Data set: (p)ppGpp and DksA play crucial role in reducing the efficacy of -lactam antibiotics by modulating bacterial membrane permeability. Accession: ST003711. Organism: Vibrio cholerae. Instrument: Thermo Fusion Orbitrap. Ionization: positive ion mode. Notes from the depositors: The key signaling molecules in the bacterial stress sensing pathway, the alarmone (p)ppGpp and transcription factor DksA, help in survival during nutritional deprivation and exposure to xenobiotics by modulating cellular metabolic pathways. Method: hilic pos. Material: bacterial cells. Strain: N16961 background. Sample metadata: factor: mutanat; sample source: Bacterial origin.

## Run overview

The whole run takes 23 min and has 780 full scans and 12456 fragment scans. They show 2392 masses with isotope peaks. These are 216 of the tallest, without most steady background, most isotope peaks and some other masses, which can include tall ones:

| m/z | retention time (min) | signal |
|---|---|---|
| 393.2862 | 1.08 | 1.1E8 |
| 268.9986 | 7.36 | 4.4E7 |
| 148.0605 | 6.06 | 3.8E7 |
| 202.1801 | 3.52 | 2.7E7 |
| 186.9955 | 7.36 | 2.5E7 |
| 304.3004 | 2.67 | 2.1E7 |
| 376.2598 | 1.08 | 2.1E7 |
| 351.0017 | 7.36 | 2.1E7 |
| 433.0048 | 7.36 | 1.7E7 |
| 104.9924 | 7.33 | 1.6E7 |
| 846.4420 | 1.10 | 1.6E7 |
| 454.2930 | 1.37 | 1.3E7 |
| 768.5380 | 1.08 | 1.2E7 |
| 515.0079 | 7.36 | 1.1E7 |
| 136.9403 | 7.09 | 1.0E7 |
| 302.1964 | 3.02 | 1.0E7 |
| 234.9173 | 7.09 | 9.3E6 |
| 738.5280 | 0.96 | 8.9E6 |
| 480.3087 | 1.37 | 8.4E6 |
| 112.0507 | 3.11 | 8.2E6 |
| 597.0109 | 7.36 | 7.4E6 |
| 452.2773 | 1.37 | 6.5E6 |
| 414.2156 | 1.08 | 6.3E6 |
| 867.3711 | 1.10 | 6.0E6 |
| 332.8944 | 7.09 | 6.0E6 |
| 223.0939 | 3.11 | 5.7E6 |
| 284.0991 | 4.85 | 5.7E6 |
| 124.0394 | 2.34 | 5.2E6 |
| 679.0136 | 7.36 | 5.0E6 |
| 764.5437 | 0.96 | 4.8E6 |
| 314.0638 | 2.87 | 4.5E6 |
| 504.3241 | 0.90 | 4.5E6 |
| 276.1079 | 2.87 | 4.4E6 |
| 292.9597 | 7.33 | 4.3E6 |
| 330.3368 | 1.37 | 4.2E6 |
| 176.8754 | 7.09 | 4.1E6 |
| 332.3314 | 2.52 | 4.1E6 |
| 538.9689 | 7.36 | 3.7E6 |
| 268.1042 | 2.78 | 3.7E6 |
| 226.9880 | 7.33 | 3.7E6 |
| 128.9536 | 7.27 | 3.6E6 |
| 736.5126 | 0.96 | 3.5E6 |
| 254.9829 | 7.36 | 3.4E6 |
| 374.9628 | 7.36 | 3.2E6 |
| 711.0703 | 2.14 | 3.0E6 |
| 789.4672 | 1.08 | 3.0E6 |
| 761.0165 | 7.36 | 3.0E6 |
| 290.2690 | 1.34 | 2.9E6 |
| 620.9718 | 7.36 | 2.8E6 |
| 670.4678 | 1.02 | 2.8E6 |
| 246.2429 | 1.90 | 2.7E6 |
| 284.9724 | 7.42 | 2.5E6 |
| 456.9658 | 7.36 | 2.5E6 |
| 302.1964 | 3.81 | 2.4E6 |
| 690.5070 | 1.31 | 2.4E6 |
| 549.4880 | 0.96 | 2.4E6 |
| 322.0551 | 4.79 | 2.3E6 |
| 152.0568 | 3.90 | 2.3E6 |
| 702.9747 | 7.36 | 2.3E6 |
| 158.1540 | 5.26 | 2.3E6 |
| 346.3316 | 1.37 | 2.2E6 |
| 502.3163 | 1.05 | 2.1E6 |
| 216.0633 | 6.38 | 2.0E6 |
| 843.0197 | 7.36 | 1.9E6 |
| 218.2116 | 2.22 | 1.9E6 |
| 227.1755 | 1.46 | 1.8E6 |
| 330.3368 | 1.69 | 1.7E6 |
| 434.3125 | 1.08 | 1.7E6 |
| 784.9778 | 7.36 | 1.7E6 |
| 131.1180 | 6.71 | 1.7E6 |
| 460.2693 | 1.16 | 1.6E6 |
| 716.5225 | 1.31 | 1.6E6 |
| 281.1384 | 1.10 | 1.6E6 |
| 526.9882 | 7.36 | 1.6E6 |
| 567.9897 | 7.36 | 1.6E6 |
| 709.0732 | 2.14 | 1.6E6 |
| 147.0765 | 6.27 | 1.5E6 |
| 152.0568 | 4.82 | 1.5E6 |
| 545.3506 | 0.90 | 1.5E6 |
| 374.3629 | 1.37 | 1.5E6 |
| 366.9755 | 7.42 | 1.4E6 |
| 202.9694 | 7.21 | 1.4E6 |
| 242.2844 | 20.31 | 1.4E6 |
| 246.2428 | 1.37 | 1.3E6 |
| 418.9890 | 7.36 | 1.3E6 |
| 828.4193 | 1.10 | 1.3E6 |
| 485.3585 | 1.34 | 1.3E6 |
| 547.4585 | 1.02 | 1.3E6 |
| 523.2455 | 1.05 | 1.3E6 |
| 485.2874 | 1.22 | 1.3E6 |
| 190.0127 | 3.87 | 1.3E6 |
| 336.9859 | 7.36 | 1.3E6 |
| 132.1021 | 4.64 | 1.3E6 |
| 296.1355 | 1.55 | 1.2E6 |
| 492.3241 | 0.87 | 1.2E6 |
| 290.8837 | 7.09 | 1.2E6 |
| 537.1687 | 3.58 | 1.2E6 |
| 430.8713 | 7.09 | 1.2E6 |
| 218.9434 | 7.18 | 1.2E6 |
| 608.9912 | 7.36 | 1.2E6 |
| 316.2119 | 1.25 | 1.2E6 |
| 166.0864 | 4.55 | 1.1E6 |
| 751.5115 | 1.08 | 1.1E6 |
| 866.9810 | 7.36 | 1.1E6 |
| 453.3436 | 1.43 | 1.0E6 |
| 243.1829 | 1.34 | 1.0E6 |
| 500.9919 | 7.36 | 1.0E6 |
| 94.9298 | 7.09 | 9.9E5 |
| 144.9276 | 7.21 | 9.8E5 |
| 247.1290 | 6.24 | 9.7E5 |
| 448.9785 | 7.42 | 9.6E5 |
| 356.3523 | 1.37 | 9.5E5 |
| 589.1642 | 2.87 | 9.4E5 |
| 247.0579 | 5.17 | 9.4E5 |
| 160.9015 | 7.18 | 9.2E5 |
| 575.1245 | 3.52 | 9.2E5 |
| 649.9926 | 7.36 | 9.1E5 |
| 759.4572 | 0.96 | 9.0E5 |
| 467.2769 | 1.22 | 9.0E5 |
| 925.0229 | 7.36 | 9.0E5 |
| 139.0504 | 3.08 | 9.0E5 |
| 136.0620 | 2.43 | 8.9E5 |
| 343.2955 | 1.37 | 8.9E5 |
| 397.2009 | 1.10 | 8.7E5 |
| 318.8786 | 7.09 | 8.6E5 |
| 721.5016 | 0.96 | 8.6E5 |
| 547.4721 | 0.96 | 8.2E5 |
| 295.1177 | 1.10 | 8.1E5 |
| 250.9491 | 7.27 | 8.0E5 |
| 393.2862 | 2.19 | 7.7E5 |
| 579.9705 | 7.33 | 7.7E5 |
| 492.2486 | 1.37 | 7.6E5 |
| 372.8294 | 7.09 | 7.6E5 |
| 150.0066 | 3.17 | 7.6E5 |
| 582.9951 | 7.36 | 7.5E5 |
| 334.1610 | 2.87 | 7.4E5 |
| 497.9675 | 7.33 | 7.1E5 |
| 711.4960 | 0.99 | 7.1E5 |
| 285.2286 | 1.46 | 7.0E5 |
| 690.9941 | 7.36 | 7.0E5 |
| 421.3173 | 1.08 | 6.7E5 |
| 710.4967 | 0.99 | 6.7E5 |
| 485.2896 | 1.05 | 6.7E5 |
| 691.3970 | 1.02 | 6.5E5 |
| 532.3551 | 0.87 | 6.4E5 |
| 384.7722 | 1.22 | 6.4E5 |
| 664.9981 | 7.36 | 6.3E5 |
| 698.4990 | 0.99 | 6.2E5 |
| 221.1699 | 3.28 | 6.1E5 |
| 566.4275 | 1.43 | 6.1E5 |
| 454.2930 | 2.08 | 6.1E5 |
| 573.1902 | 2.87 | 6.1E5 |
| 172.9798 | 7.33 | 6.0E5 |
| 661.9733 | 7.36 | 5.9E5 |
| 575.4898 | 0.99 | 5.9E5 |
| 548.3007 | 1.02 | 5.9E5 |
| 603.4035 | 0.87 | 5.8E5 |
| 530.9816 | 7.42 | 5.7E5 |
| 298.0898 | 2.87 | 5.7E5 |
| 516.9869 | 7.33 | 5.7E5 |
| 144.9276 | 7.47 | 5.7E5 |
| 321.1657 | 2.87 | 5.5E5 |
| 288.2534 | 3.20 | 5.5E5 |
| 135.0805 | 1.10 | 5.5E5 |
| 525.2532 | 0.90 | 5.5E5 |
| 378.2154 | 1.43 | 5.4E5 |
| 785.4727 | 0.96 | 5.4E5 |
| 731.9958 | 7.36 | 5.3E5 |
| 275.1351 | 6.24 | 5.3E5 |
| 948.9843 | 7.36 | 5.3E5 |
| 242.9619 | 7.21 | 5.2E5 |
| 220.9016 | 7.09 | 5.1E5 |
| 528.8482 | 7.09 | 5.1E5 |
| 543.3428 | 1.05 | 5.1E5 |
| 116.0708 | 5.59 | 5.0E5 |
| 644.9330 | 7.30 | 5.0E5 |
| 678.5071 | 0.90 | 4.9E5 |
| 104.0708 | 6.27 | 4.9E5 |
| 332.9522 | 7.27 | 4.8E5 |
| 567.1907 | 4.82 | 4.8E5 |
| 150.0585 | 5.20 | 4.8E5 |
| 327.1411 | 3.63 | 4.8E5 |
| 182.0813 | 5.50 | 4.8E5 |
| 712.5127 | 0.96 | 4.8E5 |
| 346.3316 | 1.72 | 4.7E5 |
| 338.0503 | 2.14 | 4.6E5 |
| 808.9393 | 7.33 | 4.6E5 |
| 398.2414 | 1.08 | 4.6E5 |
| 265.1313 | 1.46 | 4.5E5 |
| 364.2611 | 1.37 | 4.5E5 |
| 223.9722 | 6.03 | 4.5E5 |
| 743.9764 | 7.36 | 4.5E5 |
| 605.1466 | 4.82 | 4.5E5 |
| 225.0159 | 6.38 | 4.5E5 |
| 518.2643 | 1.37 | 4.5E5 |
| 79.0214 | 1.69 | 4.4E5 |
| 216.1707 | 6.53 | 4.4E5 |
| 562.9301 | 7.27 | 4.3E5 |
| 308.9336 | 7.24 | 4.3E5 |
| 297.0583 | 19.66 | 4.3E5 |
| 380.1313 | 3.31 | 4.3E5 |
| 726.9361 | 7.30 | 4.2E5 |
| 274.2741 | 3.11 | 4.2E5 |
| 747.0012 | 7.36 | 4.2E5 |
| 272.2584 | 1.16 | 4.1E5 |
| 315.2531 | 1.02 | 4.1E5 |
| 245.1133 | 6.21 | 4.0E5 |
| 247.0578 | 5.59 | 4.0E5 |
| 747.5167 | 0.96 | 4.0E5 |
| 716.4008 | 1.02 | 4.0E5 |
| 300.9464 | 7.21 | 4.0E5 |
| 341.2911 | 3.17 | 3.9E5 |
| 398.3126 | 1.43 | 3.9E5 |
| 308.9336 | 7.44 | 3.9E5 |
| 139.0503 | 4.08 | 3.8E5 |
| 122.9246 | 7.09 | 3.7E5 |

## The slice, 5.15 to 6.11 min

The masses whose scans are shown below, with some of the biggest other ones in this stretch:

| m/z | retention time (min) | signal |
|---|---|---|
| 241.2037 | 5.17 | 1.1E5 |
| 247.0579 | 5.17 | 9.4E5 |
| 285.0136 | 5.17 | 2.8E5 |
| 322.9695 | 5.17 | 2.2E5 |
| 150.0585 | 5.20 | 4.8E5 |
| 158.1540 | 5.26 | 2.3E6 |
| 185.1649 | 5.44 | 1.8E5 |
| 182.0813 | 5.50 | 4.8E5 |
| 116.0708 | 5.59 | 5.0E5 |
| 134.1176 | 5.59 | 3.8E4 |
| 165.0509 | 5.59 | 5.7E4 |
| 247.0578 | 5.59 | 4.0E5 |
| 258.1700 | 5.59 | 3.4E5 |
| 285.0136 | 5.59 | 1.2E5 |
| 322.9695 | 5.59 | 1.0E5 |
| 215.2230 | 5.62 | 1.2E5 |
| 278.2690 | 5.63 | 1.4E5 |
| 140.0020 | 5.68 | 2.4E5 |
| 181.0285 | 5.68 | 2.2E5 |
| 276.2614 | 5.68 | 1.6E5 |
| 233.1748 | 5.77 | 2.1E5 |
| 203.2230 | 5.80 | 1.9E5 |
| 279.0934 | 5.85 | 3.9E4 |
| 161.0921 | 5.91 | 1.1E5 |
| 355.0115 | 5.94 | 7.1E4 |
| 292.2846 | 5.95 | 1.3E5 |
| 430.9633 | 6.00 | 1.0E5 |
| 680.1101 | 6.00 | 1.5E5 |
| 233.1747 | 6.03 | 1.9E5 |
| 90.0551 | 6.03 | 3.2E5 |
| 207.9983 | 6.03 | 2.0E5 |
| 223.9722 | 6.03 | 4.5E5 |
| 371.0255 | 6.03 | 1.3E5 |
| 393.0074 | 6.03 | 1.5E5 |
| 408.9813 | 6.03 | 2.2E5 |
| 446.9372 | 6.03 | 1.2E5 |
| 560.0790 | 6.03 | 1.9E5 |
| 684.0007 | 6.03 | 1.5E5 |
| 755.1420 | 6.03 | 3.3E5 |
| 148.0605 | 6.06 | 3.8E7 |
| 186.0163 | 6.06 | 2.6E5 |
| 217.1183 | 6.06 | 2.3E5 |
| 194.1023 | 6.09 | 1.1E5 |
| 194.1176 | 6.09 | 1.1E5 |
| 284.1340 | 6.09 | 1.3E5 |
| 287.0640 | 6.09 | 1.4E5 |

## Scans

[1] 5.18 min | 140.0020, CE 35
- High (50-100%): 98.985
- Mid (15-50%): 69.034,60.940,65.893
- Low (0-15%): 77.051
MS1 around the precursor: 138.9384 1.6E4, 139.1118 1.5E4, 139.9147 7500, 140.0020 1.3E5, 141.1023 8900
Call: Likely inorganic or metal-containing ion. (p = 0.65)

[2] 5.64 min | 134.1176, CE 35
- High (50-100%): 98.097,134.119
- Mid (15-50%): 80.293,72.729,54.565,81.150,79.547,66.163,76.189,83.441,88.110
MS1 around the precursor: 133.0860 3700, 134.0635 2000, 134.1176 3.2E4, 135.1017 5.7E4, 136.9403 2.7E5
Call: Tentative composition C6H16NO2+. This ion alone may not settle the call. Some main peaks are unassigned, so the spectrum may be mixed.

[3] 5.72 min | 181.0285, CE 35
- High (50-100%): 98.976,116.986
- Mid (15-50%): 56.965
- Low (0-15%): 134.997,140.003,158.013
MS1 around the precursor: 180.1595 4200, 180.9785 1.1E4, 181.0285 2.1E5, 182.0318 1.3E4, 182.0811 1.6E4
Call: Likely inorganic or metal-containing ion. (p = 0.80)

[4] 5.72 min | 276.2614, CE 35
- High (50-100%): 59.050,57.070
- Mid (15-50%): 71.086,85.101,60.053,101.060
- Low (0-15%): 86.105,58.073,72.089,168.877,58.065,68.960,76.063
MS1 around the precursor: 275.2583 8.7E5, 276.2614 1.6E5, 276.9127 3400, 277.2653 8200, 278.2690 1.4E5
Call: C16H35O3+; most likely C16H34O3 as [M+H]+. No structure assigned. The selected precursor is its M+1 isotope peak. (p = 0.92)

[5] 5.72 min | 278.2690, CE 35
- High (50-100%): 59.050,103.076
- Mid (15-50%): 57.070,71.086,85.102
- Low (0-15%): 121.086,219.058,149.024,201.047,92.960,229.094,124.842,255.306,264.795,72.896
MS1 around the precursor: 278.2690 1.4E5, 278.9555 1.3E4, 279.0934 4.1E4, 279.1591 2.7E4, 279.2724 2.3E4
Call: Tentatively 1-[2-(2-methoxyethoxy)ethoxy]decane, CCCCCCCCCCOCCOCCOC or a related isomer (C15H32O3, [M+NH4]+). (p = 0.52). Class: Organooxygen compounds.
Peak assignments: 121.086 C5H13O3+ (loss of C10H23N); 103.076 C5H11O2+; 85.102 C6H13+; 71.086 C5H11+; 59.050 C3H7O+; 57.070 C4H9+

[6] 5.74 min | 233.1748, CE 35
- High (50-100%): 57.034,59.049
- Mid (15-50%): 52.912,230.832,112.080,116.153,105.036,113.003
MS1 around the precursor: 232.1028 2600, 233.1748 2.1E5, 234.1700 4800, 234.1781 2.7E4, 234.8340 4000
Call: Tentative composition C12H25O4+. (p = 0.84).
Chance of each structure for C12H26O5 [M+H-H2O]+: 0.14 Tetrapropylene glycol, CC(O)COC(C)COC(C)COC(C)CO; 0.86 other
Peak assignments: 59.049 C3H7O+ (loss of C9H18O3); 57.034 C3H5O+ (loss of C9H20O3)

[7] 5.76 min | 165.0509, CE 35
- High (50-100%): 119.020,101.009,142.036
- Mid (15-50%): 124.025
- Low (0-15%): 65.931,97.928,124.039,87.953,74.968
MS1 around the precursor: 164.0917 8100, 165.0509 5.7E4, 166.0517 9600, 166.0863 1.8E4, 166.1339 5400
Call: Reads as magnesium adduct ion (MgC6H9N2O2+). (p = 0.65)

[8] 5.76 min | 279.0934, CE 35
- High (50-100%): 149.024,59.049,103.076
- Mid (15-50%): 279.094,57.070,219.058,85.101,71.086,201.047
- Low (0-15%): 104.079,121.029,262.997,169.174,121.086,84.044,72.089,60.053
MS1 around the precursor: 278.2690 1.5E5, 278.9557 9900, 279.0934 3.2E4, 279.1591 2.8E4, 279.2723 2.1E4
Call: Tentative composition C18H16OP+. The spectrum may be mixed.

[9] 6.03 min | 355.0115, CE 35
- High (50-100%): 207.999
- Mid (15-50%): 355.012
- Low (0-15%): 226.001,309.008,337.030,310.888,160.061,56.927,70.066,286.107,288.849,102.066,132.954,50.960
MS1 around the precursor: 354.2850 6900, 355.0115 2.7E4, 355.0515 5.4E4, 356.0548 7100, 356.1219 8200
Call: Ranked ion formulas (unconfirmed): C10H12KN4O6S+, score 0.11. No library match. The spectrum may be mixed.

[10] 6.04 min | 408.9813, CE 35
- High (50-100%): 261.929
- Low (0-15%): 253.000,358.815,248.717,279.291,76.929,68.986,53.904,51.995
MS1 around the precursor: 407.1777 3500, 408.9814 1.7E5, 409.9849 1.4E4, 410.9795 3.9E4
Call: Likely inorganic or metal-containing ion. (p = 0.65)

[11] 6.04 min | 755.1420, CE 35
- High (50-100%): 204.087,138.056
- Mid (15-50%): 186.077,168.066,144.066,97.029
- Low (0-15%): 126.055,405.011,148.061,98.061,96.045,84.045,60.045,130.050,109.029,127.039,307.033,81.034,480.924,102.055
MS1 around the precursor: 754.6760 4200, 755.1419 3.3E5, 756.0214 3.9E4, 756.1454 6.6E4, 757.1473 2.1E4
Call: Ranked ion formulas (unconfirmed): C22H35N4O23S+, score 0.49; C23H36N2O24P+, score 0.49. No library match.

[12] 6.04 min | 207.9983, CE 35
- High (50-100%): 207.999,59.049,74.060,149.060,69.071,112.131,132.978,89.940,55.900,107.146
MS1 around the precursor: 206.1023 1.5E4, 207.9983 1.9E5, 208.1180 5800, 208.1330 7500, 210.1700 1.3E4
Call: Tentative composition C3H8NNaO6P+. Some main peaks are unassigned, so the spectrum may be mixed.

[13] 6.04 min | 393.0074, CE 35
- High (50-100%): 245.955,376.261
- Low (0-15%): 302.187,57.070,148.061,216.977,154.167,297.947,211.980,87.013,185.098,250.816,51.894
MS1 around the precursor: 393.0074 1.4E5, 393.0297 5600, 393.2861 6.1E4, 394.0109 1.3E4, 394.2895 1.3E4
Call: Tentative composition C15H15ClKN2O4S+. This ion alone may not settle the call. (p = 0.72).
Peak assignments: 245.955 C10H6ClKNS+ (loss of C5H9NO4); 148.061 C5H10NO4+; 57.070 C4H9+

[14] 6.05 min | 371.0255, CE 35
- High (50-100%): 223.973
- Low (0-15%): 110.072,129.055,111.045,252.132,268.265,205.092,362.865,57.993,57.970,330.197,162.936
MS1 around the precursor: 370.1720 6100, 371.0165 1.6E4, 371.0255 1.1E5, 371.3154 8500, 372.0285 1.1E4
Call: Likely inorganic or metal-containing ion. This scan alone may not settle the call. (p = 0.78)

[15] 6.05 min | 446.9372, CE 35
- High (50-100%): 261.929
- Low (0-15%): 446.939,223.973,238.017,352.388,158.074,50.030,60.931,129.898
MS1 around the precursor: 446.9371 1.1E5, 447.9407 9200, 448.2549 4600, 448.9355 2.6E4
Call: Likely inorganic or metal-containing ion. (p = 0.65)

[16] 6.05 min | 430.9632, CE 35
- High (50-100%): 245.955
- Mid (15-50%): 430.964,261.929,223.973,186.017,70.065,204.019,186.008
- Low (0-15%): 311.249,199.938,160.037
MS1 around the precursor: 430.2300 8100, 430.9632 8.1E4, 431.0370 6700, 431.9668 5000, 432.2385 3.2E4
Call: Likely inorganic or metal-containing ion. (p = 0.80)

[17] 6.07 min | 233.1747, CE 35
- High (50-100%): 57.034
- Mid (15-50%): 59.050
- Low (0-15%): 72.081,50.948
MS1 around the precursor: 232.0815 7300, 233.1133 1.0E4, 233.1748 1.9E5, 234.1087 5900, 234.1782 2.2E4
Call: Ion formula C12H25O4+; adduct and structure open. (p = 0.90).
Chance of each structure: 0.04 Tetrapropylene glycol, CC(O)COC(C)COC(C)COC(C)CO as [M+H-H2O]+; 0.03 CC(O)COC(C)COCC(C)OCC(C)O as [M+H-H2O]+; 0.03 CC=COCC(C)OCC(C)OCC(C)O as [M+H]+; 0.90 other
Peak assignments: 59.050 C3H7O+ (loss of C9H18O3); 57.034 C3H5O+ (loss of C9H20O3)

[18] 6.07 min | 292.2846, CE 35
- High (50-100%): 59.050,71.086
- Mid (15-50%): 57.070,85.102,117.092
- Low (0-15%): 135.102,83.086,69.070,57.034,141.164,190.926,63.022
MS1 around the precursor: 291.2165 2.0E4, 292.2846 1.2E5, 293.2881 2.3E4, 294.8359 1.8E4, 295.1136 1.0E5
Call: C16H38NO3+; most likely C16H34O3 as [M+NH4]+. No structure assigned. (p = 0.95).
Peak assignments: 135.102 C6H15O3+ (loss of C10H23N); 117.092 C6H13O2+; 85.102 C6H13+; 83.086 C6H11+; 71.086 C5H11+; 59.050 C3H7O+; 57.070 C4H9+

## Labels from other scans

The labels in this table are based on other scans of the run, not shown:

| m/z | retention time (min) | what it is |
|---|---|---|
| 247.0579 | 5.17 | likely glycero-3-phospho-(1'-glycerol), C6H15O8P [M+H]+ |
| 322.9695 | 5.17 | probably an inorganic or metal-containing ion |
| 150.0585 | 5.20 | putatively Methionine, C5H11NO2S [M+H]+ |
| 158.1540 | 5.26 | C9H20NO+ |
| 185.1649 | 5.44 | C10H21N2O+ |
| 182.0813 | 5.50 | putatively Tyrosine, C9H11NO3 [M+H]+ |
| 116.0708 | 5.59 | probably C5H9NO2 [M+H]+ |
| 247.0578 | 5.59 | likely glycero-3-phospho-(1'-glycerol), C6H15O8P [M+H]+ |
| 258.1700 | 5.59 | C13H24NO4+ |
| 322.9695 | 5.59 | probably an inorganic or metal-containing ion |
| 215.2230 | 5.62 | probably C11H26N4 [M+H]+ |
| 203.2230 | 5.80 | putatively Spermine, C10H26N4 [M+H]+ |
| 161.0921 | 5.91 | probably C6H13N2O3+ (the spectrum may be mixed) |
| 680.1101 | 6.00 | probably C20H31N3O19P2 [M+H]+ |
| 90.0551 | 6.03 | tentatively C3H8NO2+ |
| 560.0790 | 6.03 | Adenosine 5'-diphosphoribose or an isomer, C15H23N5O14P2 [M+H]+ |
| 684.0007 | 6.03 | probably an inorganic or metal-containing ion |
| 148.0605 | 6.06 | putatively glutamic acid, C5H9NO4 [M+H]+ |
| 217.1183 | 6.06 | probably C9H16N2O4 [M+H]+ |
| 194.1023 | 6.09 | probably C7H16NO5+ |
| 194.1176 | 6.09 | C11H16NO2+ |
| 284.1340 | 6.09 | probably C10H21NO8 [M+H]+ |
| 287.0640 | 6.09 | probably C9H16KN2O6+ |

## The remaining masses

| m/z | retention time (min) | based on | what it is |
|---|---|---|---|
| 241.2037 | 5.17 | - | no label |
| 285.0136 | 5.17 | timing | probably [M+K]+ of the molecule that gives 247.0579 (likely glycero-3-phospho-(1'-glycerol)) |
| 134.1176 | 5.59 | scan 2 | tentatively C6H16NO2+ (the spectrum may be mixed) |
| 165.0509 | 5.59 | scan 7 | probably a magnesium adduct ion |
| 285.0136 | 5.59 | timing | probably [M+K]+ of the molecule that gives 247.0578 (likely glycero-3-phospho-(1'-glycerol)) |
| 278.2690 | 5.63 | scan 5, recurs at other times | tentatively 1-[2-(2-methoxyethoxy)ethoxy]decane or an isomer, C15H32O3 [M+NH4]+, usually a lab contaminant (perhaps background, or a peak's tail) |
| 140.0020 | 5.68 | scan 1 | probably an inorganic or metal-containing ion |
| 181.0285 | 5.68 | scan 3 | probably an inorganic or metal-containing ion |
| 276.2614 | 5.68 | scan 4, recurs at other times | perhaps an isotope peak of C16H35O3+ (perhaps background, or a peak's tail) |
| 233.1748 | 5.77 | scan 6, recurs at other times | tentatively C12H25O4+ (perhaps background, or a peak's tail) |
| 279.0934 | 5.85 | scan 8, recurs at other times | tentatively C18H16OP+ (the spectrum may be mixed) (perhaps background, or a peak's tail) |
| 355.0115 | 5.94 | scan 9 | no label |
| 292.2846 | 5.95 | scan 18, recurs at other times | probably C16H34O3 [M+NH4]+ (perhaps background, or a peak's tail) |
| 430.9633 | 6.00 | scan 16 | probably an inorganic or metal-containing ion |
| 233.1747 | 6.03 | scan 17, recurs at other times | C12H25O4+ (perhaps background, or a peak's tail) |
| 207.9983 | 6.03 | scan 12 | tentatively C3H8NNaO6P+ (the spectrum may be mixed) |
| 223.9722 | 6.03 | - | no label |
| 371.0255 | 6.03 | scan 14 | probably an inorganic or metal-containing ion |
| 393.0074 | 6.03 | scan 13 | tentatively C15H15ClKN2O4S+ |
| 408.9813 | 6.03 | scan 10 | probably an inorganic or metal-containing ion |
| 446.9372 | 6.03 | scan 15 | probably an inorganic or metal-containing ion |
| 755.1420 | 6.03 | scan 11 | no label |
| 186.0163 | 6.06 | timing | probably [M+K]+ of the molecule that gives 148.0605 (putatively glutamic acid) |

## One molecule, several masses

- At 5.17 min, 2 masses probably come from one molecule, likely glycero-3-phospho-(1'-glycerol) (C6H15O8P): 247.0579 [M+H]+ and 285.0136 [M+K]+.
- At 5.59 min, 2 masses probably come from one molecule, likely glycero-3-phospho-(1'-glycerol) (C6H15O8P): 247.0578 [M+H]+ and 285.0136 [M+K]+.
- At 6.06 min, 2 masses probably come from one molecule, putatively glutamic acid (C5H9NO4): 148.0605 [M+H]+ and 186.0163 [M+K]+.